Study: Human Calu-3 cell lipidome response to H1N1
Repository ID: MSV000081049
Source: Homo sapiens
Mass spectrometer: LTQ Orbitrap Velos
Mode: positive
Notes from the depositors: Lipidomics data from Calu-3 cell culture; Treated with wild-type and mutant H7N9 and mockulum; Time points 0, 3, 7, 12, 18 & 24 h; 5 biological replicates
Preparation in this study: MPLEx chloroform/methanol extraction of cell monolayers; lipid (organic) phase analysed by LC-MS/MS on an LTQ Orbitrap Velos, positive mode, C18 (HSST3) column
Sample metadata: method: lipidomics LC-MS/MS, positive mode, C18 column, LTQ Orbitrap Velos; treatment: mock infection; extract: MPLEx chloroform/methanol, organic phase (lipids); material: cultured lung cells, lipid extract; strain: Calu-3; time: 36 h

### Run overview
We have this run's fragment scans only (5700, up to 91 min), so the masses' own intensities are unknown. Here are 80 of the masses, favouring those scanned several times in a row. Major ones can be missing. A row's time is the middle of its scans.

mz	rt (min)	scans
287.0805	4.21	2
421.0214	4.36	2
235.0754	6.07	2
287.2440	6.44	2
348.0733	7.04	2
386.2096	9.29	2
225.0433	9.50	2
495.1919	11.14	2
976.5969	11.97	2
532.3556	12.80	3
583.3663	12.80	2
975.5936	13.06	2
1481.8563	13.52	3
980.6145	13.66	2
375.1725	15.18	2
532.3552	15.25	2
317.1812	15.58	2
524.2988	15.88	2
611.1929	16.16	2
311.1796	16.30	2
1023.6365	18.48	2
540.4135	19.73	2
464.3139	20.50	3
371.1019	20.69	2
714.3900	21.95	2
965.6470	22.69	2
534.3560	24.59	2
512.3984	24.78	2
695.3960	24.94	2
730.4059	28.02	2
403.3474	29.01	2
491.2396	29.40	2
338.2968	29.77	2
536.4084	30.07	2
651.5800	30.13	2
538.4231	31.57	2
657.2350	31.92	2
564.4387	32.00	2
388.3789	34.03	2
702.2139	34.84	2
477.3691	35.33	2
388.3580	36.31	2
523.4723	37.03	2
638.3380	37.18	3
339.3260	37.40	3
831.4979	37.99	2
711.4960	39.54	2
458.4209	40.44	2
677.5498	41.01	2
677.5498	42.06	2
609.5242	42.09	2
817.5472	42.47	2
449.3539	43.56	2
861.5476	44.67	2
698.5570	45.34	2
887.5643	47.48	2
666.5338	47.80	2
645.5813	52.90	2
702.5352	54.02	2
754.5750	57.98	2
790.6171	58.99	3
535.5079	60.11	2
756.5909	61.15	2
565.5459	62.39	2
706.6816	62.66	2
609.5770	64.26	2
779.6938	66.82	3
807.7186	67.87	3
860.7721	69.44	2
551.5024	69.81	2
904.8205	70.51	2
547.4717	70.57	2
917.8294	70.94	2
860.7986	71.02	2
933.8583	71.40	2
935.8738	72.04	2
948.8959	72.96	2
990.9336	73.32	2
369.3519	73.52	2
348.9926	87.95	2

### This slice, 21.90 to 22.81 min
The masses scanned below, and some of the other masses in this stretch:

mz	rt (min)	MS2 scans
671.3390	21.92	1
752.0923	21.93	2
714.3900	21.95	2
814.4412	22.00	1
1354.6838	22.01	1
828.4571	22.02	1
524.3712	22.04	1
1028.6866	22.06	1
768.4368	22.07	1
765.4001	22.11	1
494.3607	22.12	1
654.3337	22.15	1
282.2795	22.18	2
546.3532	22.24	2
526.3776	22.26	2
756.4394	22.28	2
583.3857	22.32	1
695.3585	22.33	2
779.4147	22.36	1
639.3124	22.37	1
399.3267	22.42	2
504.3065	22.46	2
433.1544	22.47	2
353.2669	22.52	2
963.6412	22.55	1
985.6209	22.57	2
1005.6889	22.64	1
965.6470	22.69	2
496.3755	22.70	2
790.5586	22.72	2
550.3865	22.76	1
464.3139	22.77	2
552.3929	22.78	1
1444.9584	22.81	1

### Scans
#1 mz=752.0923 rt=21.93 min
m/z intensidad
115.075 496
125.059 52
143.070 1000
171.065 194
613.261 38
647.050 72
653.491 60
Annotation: Small ions: 115.075 C6H11O2+. Formula candidates: C23H31NO25P+ 0.23; C28H27NNaO22+ 0.21; C30H26NO22+ 0.16.

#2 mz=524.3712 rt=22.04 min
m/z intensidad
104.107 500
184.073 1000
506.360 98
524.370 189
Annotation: Level 3: LPC 18:0 | C26H54NO7P | [M+H]+. The spectrum gives chain length, not branching or attachment site.
Assigned peaks:
104.107: C5H14NO+
184.073: C5H15NO4P+
506.360: C26H53NO6P+ loss of H2O
524.370: C26H55NO7P+ (precursor)

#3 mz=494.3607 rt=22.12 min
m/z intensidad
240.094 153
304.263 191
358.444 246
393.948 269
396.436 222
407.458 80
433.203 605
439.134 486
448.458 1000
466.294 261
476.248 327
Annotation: The ion is C25H53NO6P+. This scan alone may not settle the call.

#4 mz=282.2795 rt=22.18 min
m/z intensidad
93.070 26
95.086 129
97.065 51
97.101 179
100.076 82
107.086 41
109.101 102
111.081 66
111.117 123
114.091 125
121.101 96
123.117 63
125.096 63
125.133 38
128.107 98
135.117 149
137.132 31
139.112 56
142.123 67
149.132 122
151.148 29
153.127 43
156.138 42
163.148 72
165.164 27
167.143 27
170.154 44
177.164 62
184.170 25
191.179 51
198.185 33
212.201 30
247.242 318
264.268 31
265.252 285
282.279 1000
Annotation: Lipid FA 18:1 amide (C18H35NO, [M+H]+), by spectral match. Compound class: fatty acid amide.
Assigned peaks:
93.070: C7H9+
95.086: C7H11+
97.065: C6H9O+
97.101: C7H13+
100.076: C5H10NO+
107.086: C8H11+
109.101: C8H13+
111.081: C7H11O+
111.117: C8H15+
114.091: C6H12NO+
121.101: C9H13+
123.117: C9H15+
125.096: C8H13O+
125.133: C9H17+
128.107: C7H14NO+
135.117: C10H15+
137.132: C10H17+
139.112: C9H15O+
142.123: C8H16NO+
149.132: C11H17+
151.148: C11H19+
153.127: C10H17O+
156.138: C9H18NO+
165.164: C12H21+
167.143: C11H19O+
170.154: C10H20NO+
184.170: C11H22NO+ loss of C7H14
198.185: C12H24NO+ loss of C6H12
212.201: C13H26NO+ loss of C5H10
247.242: C18H31+ loss of H2O + NH3
265.252: C18H33O+ loss of NH3
282.279: C18H36NO+ (precursor)

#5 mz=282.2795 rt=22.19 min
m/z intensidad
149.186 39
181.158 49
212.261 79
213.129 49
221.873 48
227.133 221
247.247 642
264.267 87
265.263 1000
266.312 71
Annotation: Ion formula probably C18H36NO+. Some main peaks are unassigned, so the spectrum may be mixed.

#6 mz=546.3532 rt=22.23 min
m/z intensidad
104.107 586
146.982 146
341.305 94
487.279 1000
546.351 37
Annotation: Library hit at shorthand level: LPC 18:0 | C26H54NO7P | [M+Na]+. The spectrum gives chain length, not branching or attachment site. (lysophosphatidylcholine).
Assigned peaks:
104.107: C5H14NO+
146.982: C2H5NaO4P+
341.305: C21H41O3+
487.279: C23H45NaO7P+ loss of C3H9N
546.351: C26H54NNaO7P+ (precursor)

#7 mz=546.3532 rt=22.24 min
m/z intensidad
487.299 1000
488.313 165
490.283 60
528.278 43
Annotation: The ion is C26H54NNaO7P+. This scan alone may not settle the call.

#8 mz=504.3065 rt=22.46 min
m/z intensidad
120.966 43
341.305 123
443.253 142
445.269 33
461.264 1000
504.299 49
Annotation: LPE 18:0, C23H48NO7P, [M+Na]+ (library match). The spectrum gives chain length, not branching or attachment site. Compound class: lysophosphatidylethanolamine.
Assigned peaks:
341.305: C21H41O3+
443.253: C21H41NaO6P+ loss of C2H7NO
461.264: C21H43NaO7P+ loss of C2H5N

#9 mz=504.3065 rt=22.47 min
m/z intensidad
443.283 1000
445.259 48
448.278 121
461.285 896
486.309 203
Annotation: The ion is C23H48NNaO7P+. This scan alone may not settle the call.

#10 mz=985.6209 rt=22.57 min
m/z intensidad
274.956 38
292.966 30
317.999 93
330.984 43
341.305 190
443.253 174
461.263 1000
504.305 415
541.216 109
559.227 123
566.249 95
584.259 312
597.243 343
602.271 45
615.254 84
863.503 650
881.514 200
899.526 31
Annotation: Tentatively the lipid LPE 18:0 (C23H48NO7P, [2M+Na]+). Another ion of the same compound would help confirm this. (p = 0.57).
Assigned peaks:
584.259: C21H48NO13P2+
602.271: C21H50NO14P2+

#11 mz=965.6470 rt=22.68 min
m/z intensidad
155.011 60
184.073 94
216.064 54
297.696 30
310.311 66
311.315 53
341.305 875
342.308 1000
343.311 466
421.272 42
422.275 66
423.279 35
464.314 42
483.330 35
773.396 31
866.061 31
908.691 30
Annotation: Ion formula probably C46H97N2O14P2+. The selected precursor is its M+2 isotope peak. (p = 0.72)

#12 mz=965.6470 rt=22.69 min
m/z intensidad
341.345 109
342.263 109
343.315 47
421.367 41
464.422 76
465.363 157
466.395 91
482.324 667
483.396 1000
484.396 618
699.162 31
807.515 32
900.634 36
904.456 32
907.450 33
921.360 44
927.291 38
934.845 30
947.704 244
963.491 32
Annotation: Ion formula probably C46H97N2O14P2+. The selected precursor is its M+2 isotope peak. (p = 0.77)

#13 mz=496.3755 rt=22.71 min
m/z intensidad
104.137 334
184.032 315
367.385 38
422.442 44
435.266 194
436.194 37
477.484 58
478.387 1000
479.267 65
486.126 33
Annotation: The ion is C25H55NO6P+. This scan alone may not settle the call. Some main peaks are unassigned, so the spectrum may be mixed.

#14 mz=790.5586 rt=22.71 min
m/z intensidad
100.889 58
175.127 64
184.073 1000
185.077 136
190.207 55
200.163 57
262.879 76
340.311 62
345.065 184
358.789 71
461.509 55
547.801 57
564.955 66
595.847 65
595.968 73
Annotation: The ion is C42H81NO10P+. (p = 0.90). Likely class: Glycerophospholipids.
Assigned peaks:
184.073: C5H15NO4P+
461.509: C33H65+

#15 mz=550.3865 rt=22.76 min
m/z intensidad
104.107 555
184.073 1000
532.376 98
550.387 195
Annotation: Level 3: LPC 20:1 | C28H56NO7P | [M+H]+.
Assigned peaks:
104.107: C5H14NO+
184.073: C5H15NO4P+
532.376: C28H55NO6P+ loss of H2O
550.387: C28H57NO7P+ (precursor)

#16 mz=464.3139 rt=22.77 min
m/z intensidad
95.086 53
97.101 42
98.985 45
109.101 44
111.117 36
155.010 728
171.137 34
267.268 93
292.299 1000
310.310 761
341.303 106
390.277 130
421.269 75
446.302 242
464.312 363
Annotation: Level 3: C23H46NO6P | [M+H]+ | LPE O-18:2 or isomer. Class: ether lysophosphatidylethanolamine.
Assigned peaks:
95.086: C7H11+
97.101: C7H13+
98.985: H4O4P+
109.101: C8H13+
111.117: C8H15+
155.010: C3H8O5P+
292.299: C20H38N+
310.310: C20H40NO+
390.277: C20H41NO4P+ loss of C3H6O2
446.302: C23H45NO5P+ loss of H2O
464.312: C23H47NO6P+ (precursor)

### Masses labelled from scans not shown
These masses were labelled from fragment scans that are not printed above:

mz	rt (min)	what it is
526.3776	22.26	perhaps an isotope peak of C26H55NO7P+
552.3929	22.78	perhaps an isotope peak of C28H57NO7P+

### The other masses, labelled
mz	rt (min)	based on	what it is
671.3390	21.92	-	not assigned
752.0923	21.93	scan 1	not assigned
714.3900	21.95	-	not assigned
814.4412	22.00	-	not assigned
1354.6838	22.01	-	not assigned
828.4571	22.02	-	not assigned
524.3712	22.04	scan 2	LPC 18:0, C26H54NO7P [M+H]+
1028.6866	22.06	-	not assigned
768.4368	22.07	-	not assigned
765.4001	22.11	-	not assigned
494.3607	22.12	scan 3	probably C25H53NO6P+
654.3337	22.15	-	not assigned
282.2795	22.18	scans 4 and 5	putatively FA 18:1 amide, C18H35NO [M+H]+, usually a lab contaminant
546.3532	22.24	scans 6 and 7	putatively LPC 18:0, C26H54NO7P [M+Na]+
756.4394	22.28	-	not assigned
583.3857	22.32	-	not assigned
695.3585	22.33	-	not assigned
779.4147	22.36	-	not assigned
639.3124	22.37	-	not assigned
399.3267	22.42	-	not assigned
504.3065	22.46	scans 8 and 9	putatively LPE 18:0, C23H48NO7P [M+Na]+
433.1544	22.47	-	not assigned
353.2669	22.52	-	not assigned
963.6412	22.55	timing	probably [2M+H]+ of the molecule that gives 985.6209 (tentatively LPE 18:0)
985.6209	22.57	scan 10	tentatively LPE 18:0, C23H48NO7P [2M+Na]+
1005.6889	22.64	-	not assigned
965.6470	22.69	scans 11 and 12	perhaps an isotope peak of C46H97N2O14P2+
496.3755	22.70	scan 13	probably C25H55NO6P+ (the spectrum may be mixed)
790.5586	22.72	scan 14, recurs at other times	C42H81NO10P+ (perhaps background, or a peak's tail)
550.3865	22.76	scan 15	LPC 20:1, C28H56NO7P [M+H]+
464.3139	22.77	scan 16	tentatively LPE O-18:2 or an isomer, C23H46NO6P [M+H]+
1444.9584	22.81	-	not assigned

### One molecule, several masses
- At 22.57 min, 2 masses probably come from one molecule, tentatively LPE 18:0 (C23H48NO7P): 985.6209 [2M+Na]+ and 963.6412 [2M+H]+.